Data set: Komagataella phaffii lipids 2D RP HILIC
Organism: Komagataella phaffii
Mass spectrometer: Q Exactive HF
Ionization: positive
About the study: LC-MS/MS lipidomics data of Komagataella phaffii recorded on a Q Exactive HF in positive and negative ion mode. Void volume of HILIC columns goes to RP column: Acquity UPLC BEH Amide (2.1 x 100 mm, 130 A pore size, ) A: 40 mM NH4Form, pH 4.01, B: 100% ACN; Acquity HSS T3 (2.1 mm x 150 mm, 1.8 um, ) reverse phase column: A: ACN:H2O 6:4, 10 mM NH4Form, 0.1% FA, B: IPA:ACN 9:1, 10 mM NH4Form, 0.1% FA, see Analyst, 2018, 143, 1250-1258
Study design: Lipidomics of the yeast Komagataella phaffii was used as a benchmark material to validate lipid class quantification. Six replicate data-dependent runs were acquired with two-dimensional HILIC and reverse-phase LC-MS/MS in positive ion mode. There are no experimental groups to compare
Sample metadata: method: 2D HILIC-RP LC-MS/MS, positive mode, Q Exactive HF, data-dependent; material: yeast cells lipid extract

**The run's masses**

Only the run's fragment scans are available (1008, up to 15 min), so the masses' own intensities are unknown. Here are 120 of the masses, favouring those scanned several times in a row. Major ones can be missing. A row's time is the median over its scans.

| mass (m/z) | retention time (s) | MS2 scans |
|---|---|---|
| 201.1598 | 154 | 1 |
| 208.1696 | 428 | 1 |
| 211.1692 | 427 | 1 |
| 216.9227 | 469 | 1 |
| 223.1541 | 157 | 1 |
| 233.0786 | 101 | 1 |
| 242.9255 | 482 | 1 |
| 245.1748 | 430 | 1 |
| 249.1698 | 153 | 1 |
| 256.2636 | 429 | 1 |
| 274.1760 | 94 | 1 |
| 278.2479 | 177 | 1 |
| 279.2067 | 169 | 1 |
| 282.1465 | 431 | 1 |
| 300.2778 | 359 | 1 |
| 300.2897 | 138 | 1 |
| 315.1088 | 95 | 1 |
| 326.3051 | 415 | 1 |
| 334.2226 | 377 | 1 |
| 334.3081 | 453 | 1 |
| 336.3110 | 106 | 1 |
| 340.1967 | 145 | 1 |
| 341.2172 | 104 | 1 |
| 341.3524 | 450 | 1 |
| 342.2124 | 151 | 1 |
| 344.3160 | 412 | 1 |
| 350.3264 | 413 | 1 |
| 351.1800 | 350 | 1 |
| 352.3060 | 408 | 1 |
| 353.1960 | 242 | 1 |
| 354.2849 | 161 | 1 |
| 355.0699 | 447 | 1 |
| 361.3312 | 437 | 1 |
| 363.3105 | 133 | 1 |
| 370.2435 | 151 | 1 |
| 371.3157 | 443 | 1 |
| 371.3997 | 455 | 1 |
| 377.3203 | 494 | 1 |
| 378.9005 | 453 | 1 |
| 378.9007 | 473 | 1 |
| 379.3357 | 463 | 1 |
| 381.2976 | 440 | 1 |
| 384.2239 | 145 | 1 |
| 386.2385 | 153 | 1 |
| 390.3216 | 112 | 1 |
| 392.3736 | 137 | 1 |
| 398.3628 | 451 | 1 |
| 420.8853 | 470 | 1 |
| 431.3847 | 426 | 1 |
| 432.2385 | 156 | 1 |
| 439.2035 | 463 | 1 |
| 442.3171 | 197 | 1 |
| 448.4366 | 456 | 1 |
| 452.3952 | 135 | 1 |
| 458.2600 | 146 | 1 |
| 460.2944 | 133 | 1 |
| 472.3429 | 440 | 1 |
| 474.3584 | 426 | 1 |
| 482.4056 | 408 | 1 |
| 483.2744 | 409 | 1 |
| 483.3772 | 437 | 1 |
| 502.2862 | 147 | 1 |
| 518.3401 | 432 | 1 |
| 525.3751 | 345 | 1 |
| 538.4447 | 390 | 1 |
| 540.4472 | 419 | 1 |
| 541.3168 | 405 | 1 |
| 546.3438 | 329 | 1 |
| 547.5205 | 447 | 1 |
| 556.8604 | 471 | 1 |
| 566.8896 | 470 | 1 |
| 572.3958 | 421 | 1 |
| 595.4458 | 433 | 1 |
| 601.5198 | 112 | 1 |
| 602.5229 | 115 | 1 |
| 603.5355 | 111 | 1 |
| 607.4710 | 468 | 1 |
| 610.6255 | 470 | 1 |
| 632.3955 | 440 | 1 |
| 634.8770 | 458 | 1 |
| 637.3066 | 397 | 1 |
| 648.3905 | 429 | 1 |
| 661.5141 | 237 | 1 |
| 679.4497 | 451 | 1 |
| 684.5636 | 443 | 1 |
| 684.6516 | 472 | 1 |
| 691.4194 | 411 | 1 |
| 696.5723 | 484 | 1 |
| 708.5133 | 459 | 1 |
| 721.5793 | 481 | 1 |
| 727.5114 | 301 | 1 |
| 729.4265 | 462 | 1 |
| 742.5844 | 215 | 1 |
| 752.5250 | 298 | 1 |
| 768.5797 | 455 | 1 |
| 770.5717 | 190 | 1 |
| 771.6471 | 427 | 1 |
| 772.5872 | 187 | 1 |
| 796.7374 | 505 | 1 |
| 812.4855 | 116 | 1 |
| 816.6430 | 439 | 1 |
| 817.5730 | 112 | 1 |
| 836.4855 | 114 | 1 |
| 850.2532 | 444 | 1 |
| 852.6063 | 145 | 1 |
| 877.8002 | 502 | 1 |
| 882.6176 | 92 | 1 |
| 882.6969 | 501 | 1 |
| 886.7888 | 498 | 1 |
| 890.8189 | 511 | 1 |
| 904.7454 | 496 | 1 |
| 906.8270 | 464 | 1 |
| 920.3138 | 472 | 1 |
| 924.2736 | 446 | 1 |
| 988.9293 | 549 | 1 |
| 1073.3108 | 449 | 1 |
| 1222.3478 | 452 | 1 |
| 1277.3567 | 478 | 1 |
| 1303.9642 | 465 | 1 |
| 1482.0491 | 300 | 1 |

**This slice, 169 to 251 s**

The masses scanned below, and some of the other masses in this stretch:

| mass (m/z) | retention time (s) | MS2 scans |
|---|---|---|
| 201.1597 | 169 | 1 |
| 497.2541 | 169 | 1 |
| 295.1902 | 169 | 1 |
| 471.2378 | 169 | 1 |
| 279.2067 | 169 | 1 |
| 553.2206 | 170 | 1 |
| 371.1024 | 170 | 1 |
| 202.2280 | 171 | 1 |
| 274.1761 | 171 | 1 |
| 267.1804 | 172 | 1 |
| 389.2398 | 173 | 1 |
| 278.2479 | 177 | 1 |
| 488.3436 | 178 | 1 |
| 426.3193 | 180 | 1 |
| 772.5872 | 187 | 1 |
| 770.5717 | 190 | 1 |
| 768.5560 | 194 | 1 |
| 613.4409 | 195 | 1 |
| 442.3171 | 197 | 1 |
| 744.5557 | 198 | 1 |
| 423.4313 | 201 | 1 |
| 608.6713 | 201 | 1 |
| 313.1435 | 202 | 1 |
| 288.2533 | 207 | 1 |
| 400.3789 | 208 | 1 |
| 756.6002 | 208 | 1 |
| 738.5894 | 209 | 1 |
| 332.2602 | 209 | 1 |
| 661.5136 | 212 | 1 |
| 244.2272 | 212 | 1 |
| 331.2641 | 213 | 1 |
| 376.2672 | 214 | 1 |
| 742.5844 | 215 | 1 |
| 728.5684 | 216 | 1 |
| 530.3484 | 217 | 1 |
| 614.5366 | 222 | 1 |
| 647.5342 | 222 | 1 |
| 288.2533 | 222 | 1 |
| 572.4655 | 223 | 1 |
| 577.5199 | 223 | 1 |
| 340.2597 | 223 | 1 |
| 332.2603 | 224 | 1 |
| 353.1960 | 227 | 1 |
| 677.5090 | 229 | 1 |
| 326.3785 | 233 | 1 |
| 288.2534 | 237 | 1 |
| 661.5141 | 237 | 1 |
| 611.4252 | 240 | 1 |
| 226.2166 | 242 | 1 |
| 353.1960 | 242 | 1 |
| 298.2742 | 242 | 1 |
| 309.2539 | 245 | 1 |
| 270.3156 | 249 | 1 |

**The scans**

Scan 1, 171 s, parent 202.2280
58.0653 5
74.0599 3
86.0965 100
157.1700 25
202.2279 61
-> The ion is C11H28N3+. (p = 1.00). Likely class: Organonitrogen compounds.
Annotated peaks: 202.2279 C11H28N3+ (precursor); 157.1700 C9H21N2+ (loss of C2H7N); 86.0965 C5H12N+; 58.0653 C3H8N+
Chance of each structure for C11H27N3 [M+H]+: 0.37 2,6,10-Trimethyl-2,6,10-triazaundecane, CN(C)CCCN(C)CCCN(C)C; 0.63 something else

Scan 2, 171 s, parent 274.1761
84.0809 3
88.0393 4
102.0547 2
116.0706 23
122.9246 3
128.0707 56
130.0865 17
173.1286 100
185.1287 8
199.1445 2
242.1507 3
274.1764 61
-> Best ion formula, uncertain: C12H24N3O4+. (p = 0.80).
Annotated peaks: 274.1764 C12H24N3O4+ (precursor); 185.1287 C9H17N2O2+ (loss of C3H7NO2); 173.1286 C8H17N2O2+; 130.0865 C6H12NO2+; 128.0707 C6H10NO2+; 116.0706 C5H10NO2+

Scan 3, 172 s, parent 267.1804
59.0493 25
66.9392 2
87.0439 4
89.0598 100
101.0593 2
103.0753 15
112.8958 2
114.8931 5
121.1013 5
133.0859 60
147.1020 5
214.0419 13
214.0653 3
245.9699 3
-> C12H27O6+; most likely C12H26O6 as [M+H]+. No structure assigned. (p = 0.97). Likely class: Organooxygen compounds.
Annotated peaks: 147.1020 C7H15O3+; 133.0859 C6H13O3+; 121.1013 C9H13+; 103.0753 C5H11O2+; 89.0598 C4H9O2+; 87.0439 C4H7O2+; 59.0493 C3H7O+
Chance of each structure for C12H26O6 [M+H]+: 0.08 CC(O)COCCOCCOCCOCC(C)O; 0.05 CC(CO)OCCOCCOCCOC(C)CO; 0.05 OCCCOCCOCCOCCOCCCO; 0.04 CC(CO)OCC(C)OCCOCCOCCO (in silico); 0.03 CC(O)COC(C)COCCOCCOCCO (in silico); 0.75 something else

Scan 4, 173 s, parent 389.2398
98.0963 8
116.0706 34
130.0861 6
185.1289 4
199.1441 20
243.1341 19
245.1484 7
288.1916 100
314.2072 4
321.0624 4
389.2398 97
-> Candidate ion formulas, none certain: C17H33N4O6+, score 0.71. Top candidate: [M+H]+ of C17H32N4O6. If C17H33N4O6+: fragments: 288.1916 C13H26N3O4+, 243.1341 C11H19N2O4+, 199.1441 C10H19N2O2+, 130.0861 C6H12NO2+, 116.0706 C5H10NO2+, 98.0963 C6H12N+.

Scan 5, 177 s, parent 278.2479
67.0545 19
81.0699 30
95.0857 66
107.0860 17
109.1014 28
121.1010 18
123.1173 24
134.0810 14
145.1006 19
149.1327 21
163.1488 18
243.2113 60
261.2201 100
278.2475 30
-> The ion is C18H32NO+. (p = 0.96).
Annotated peaks: 278.2475 C18H32NO+ (precursor); 243.2113 C18H27+ (loss of H2O + NH3); 163.1488 C12H19+; 149.1327 C11H17+; 145.1006 C11H13+; 123.1173 C9H15+; 121.1010 C9H13+; 109.1014 C8H13+; 107.0860 C8H11+; 95.0857 C7H11+; 81.0699 C6H9+; 67.0545 C5H7+

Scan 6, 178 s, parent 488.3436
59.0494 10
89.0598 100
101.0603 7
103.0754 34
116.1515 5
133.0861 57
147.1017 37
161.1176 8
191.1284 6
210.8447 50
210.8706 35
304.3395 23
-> C22H50NO10+; most likely C22H46O10 as [M+NH4]+. No structure assigned. (p = 0.94). Likely class: Organooxygen compounds.
Annotated peaks: 191.1284 C9H19O4+; 161.1176 C8H17O3+; 147.1017 C7H15O3+; 133.0861 C6H13O3+; 103.0754 C5H11O2+; 101.0603 C5H9O2+; 89.0598 C4H9O2+; 59.0494 C3H7O+
Chance of each structure for C22H46O10 [M+NH4]+: 0.28 CCCOCCOCCOCCOCCOCCOCCOCCOCCOCCOC; 0.11 COCCOCCOCCOCCOCCOCCOCCOCCOCCOC(C)C; 0.61 something else

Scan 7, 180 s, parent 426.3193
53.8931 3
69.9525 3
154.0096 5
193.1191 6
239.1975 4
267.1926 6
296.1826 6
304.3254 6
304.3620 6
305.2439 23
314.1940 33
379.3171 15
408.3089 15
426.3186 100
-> Candidate ion formulas, none certain: C22H45NNaO5+, score 0.39. Losses from the precursor: H2O to 408.3089.

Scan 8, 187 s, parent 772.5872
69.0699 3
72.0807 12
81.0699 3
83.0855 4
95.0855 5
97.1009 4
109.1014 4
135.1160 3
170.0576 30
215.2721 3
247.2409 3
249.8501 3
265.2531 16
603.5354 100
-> C43H83NO8P+; most likely C43H82NO8P as [M+H]+. No structure assigned. (p = 0.96). Likely class: Glycerophospholipids.
Annotated peaks: 603.5354 C39H71O4+; 265.2531 C18H33O+; 170.0576 C4H13NO4P+; 95.0855 C7H11+; 83.0855 C6H11+; 72.0807 C4H10N+
Chance of each structure for C43H82NO8P [M+H]+: 0.12 CCCCCCCCC=CCCCCCCCC(=O)OCC(COP(=O)(O)OCCN(C)C)OC(=O)CCCCCCCC=CCCCCCCCC; 0.88 something else

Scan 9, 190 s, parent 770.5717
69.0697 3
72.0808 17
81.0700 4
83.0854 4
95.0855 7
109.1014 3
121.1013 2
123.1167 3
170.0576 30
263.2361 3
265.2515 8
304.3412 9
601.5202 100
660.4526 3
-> C43H81NO8P+; most likely C43H80NO8P as [M+H]+. No structure assigned. (p = 0.98). Likely class: Glycerophospholipids.
Annotated peaks: 601.5202 C39H69O4+; 265.2515 C18H33O+; 170.0576 C4H13NO4P+; 95.0855 C7H11+; 83.0854 C6H11+; 81.0700 C6H9+; 72.0808 C4H10N+

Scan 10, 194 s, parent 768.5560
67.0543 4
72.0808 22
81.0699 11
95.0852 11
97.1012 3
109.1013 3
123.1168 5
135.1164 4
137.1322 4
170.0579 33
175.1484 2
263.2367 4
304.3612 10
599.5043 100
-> Low-mass fragments fit 95.0852 C7H11+, 81.0699 C6H9+, 72.0808 C4H10N+.

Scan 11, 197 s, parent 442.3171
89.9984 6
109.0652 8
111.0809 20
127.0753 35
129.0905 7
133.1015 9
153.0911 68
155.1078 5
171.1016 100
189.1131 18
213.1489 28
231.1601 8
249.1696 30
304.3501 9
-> Best ion formula, uncertain: C24H44NO6+. (p = 0.83).
Annotated peaks: 249.1696 C12H25O5+; 231.1601 C12H23O4+; 213.1489 C12H21O3+; 189.1131 C9H17O4+; 171.1016 C9H15O3+; 153.0911 C9H13O2+; 133.1015 C10H13+; 129.0905 C7H13O2+; 127.0753 C7H11O2+; 111.0809 C7H11O+; 109.0652 C7H9O+

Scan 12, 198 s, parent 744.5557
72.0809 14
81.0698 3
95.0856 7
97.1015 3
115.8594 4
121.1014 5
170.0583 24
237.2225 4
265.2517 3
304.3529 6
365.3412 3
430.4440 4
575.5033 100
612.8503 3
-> C41H79NO8P+; most likely C41H78NO8P as [M+H]+. No structure assigned. (p = 0.94). Likely class: Glycerophospholipids.
Annotated peaks: 575.5033 C37H67O4+; 170.0583 C4H13NO4P+; 121.1014 C9H13+; 95.0856 C7H11+; 72.0809 C4H10N+
Chance of each structure for C41H78NO8P [M+H]+: 0.15 CCCCCCC=CCCCCCCCCCC(=O)OC(COC(=O)CCCCCCCC=CCCCCCC)COP(=O)(O)OCCN(C)C; 0.11 CCCCCCC=CCCCCCCCC(=O)OC(COC(=O)CCCCCCCC=CCCCCCCCC)COP(=O)(O)OCCN(C)C; 0.74 something else

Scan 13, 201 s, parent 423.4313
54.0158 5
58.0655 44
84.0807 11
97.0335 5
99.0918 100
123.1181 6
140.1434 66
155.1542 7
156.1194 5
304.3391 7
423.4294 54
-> C27H55N2O+; most likely C27H54N2O as [M+H]+. No structure assigned. (p = 0.92).
Annotated peaks: 423.4294 C27H55N2O+ (precursor); 155.1542 C9H19N2+; 140.1434 C9H18N+; 99.0918 C5H11N2+; 84.0807 C5H10N+; 58.0655 C3H8N+
Chance of each structure for C27H54N2O [M+H]+: 0.39 N-(2,2,6,6-tetramethylpiperidin-4-yl)octadecanamide, CCCCCCCCCCCCCCCCCC(=O)NC1CC(C)(C)NC(C)(C)C1; 0.61 something else

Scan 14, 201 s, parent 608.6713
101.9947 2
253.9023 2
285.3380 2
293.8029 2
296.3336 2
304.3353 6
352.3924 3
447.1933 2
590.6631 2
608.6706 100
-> Best ion formula, uncertain: C41H86NO+.

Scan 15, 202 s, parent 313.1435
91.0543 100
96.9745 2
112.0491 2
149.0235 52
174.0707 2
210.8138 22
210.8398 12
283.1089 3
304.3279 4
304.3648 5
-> Tentatively Benzyl butyl phthalate, CCCCOC(=O)c1ccccc1C(=O)OCc1ccccc1 or a related isomer (C19H20O4, [M+H]+). (p = 0.66). Likely class: Benzene and substituted derivatives.
Annotated peaks: 149.0235 C8H5O3+; 91.0543 C7H7+

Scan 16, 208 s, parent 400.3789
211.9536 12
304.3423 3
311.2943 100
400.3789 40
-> The ion is C24H50NO3+. (p = 0.94).
Annotated peaks: 400.3789 C24H50NO3+ (precursor); 311.2943 C20H39O2+ (loss of C4H11NO)

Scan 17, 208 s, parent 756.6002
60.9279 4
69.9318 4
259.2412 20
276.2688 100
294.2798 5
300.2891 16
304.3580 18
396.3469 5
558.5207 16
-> C43H82NO9+; most likely C43H81NO9 as [M+H]+. No structure assigned. (p = 0.93). Likely class: Sphingolipids.
Annotated peaks: 396.3469 C24H46NO3+; 300.2891 C18H38NO2+; 294.2798 C19H36NO+; 276.2688 C19H34N+; 259.2412 C19H31+

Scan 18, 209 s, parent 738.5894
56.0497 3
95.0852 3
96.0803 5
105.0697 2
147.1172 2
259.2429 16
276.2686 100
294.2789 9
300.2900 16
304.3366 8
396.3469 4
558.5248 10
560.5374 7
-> Elutes with scan 17, and together they fit one molecule, C43H81NO9, as [M+H]+ there and [M+H-H2O]+ here. The ion is then C43H80NO8+.
Annotated peaks: 558.5248 C37H68NO2+; 300.2900 C18H38NO2+; 294.2789 C19H36NO+; 276.2686 C19H34N+; 259.2429 C19H31+; 96.0803 C6H10N+

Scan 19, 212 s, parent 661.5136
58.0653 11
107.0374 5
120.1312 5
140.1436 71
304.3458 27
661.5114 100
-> Low-mass fragments fit 140.1436 C9H18N+, 58.0653 C3H8N+.

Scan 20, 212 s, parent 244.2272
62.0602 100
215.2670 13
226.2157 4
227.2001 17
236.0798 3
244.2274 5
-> [M+H]+ of NAE 12:0, C14H29NO2 (rule-based lipid annotation).
Annotated peaks: 244.2274 C14H30NO2+ (precursor); 227.2001 C14H27O2+ (loss of NH3); 62.0602 C2H8NO+

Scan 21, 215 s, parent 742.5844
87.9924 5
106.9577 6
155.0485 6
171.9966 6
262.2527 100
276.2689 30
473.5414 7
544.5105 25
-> Tentatively the lipid HexCer 36:2;O3 (C42H79NO9, [M+H]+). (p = 0.57).
Annotated peaks: 544.5105 C36H66NO2+; 276.2689 C19H34N+; 262.2527 C18H32N+; 155.0485 C11H7O+

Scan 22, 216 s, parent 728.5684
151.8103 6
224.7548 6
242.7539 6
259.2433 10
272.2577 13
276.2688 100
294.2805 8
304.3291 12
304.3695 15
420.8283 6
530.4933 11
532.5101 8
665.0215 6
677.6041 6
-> Best ion formula, uncertain: C41H78NO9+. (p = 0.88).
Annotated peaks: 532.5101 C35H66NO2+; 530.4933 C35H64NO2+; 294.2805 C19H36NO+; 276.2688 C19H34N+; 272.2577 C16H34NO2+; 259.2433 C19H31+

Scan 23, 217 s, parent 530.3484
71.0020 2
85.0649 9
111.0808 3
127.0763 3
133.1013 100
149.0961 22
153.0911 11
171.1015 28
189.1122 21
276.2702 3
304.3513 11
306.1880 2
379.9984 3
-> C31H48NO6+; most likely C31H44O6 as [M+NH4]+. No structure assigned. (p = 0.86). Likely class: Benzene and substituted derivatives.
Annotated peaks: 189.1122 C9H17O4+; 171.1015 C9H15O3+; 153.0911 C9H13O2+; 149.0961 C10H13O+; 133.1013 C10H13+; 85.0649 C5H9O+

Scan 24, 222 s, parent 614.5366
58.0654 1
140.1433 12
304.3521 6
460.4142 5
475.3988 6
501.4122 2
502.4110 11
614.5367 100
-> Low-mass fragments fit 140.1433 C9H18N+, 58.0654 C3H8N+.

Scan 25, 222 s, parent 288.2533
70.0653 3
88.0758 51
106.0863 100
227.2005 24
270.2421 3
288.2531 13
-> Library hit: Lauryl diethanolamide; C16H33NO3; [M+H]+; CCCCCCCCCCCC(=O)N(CCO)CCO. The spectrum does not place double bonds or branches. (Lipids and lipid-like molecules > Fatty Acyls).
Annotated peaks: 288.2531 C16H34NO3+ (precursor); 270.2421 C16H32NO2+ (loss of H2O); 227.2005 C14H27O2+ (loss of C2H7NO); 106.0863 C4H12NO2+; 88.0758 C4H10NO+; 70.0653 C4H8N+

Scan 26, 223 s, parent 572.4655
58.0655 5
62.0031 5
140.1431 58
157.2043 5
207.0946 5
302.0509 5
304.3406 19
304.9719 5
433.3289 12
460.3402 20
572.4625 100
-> Low-mass fragments fit 140.1431 C9H18N+, 58.0655 C3H8N+.

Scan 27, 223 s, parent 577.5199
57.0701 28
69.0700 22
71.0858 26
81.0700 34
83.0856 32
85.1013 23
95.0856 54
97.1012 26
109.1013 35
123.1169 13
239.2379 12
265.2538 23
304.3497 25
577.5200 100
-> The ion is C37H69O4+. (p = 1.00). Likely class: Glycerolipids.
Annotated peaks: 577.5200 C37H69O4+ (precursor); 265.2538 C18H33O+; 239.2379 C16H31O+; 123.1169 C9H15+; 109.1013 C8H13+; 97.1012 C7H13+; 95.0856 C7H11+; 85.1013 C6H13+; 83.0856 C6H11+; 81.0700 C6H9+; 71.0858 C5H11+; 69.0700 C5H9+; 57.0701 C4H9+

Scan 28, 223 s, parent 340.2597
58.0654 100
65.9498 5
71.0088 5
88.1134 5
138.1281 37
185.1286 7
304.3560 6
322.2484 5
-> C18H34N3O3+; most likely C18H33N3O3 as [M+H]+. No structure assigned. (p = 0.82).
Annotated peaks: 322.2484 C18H32N3O2+ (loss of H2O); 185.1286 C9H17N2O2+; 138.1281 C9H16N+; 58.0654 C3H8N+

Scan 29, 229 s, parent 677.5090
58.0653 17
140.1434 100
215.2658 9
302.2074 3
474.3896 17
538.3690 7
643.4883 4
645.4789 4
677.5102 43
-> Low-mass fragments fit 140.1434 C9H18N+, 58.0653 C3H8N+.

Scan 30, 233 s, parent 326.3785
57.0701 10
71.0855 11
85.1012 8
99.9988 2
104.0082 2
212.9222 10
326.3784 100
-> The ion is C22H48N+. (p = 0.99). Likely class: Organonitrogen compounds.
Annotated peaks: 326.3784 C22H48N+ (precursor); 85.1012 C6H13+; 71.0855 C5H11+; 57.0701 C4H9+

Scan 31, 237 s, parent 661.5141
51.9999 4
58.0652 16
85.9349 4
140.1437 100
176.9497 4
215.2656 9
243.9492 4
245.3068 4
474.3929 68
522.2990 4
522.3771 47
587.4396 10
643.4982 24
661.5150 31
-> Low-mass fragments fit 140.1437 C9H18N+, 58.0652 C3H8N+.

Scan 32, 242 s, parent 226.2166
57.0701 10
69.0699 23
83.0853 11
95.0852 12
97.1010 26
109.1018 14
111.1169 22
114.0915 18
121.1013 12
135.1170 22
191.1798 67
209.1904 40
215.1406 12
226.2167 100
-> The ion is C14H28NO+. (p = 1.00). Likely class: Fatty Acyls.
Annotated peaks: 226.2167 C14H28NO+ (precursor); 209.1904 C14H25O+ (loss of NH3); 191.1798 C14H23+ (loss of H2O + NH3); 121.1013 C9H13+; 114.0915 C6H12NO+; 111.1169 C8H15+; 109.1018 C8H13+; 97.1010 C7H13+; 95.0852 C7H11+; 83.0853 C6H11+; 69.0699 C5H9+; 57.0701 C4H9+

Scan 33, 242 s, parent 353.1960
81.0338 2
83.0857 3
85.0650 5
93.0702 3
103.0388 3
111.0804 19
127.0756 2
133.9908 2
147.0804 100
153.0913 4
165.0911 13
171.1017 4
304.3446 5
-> C19H29O6+; most likely C19H28O6 as [M+H]+. No structure assigned. (p = 0.90).
Annotated peaks: 171.1017 C9H15O3+; 165.0911 C10H13O2+; 147.0804 C10H11O+; 111.0804 C7H11O+; 85.0650 C5H9O+

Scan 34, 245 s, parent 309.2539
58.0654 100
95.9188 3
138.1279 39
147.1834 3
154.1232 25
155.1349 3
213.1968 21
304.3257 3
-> Best ion formula, uncertain: C18H33N2O2+. (p = 0.53).
Annotated peaks: 213.1968 C12H25N2O+ (loss of C6H8O); 154.1232 C9H16NO+; 138.1279 C9H16N+; 58.0654 C3H8N+

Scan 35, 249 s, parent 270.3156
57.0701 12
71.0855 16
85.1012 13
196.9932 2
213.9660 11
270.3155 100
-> The ion is C18H40N+. (p = 1.00). Likely class: Organonitrogen compounds.
Annotated peaks: 270.3155 C18H40N+ (precursor); 85.1012 C6H13+; 71.0855 C5H11+; 57.0701 C4H9+

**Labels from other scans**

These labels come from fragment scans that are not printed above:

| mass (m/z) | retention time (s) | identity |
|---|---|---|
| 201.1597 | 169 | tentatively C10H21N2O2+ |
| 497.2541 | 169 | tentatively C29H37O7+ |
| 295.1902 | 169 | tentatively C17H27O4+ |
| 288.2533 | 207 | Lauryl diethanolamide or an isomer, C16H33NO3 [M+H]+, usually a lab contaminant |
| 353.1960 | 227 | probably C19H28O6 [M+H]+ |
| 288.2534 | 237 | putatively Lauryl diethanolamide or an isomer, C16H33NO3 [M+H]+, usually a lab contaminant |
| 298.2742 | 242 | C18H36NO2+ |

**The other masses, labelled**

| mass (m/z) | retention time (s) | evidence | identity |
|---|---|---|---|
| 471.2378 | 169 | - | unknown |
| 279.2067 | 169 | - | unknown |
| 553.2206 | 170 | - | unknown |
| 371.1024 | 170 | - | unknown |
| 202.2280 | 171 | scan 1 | C11H28N3+ |
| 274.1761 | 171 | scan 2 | tentatively C12H24N3O4+ |
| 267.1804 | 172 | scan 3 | probably C12H26O6 [M+H]+ |
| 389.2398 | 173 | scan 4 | unknown |
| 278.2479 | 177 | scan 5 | C18H32NO+ |
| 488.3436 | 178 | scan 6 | probably C22H46O10 [M+NH4]+ |
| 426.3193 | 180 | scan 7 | unknown |
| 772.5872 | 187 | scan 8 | probably C43H82NO8P [M+H]+ |
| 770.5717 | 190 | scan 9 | probably C43H80NO8P [M+H]+ |
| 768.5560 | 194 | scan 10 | unknown |
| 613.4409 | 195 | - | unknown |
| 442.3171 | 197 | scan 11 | tentatively C24H44NO6+ |
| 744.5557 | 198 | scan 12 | probably C41H78NO8P [M+H]+ |
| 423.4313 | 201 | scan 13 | probably C27H54N2O [M+H]+ |
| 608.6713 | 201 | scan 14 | tentatively C41H86NO+ |
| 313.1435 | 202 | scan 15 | tentatively Benzyl butyl phthalate or an isomer, C19H20O4 [M+H]+, usually a lab contaminant |
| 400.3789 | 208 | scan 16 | C24H50NO3+ |
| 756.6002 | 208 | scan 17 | probably C43H81NO9 [M+H]+ |
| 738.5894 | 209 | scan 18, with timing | probably [M+H-H2O]+ of the molecule that gives 756.6002 (C43H81NO9) |
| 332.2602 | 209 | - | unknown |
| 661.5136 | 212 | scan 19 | unknown |
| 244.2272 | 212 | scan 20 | NAE 12:0, C14H29NO2 [M+H]+ |
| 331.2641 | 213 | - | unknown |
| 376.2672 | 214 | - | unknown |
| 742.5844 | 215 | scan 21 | tentatively HexCer 36:2;O3, C42H79NO9 [M+H]+ |
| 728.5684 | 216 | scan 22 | tentatively C41H78NO9+ |
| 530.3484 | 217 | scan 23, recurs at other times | probably C31H44O6 [M+NH4]+ (perhaps background, or a peak's tail) |
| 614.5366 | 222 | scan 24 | unknown |
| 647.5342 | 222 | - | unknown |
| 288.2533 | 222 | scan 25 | putatively Lauryl diethanolamide or an isomer, C16H33NO3 [M+H]+, usually a lab contaminant |
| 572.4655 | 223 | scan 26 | unknown |
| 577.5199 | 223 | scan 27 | C37H69O4+ |
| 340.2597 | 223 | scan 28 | probably C18H33N3O3 [M+H]+ |
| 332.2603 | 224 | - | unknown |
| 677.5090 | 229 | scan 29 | unknown |
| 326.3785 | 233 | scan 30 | C22H48N+ |
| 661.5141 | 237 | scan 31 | unknown |
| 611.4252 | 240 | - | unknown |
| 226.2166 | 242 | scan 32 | C14H28NO+ |
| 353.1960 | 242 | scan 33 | probably C19H28O6 [M+H]+ |
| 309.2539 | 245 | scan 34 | tentatively C18H33N2O2+ |
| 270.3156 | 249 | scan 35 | C18H40N+ |

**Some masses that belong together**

- At 208 s, 2 masses probably come from one molecule, C43H81NO9: 756.6002 [M+H]+ and 738.5894 [M+H-H2O]+.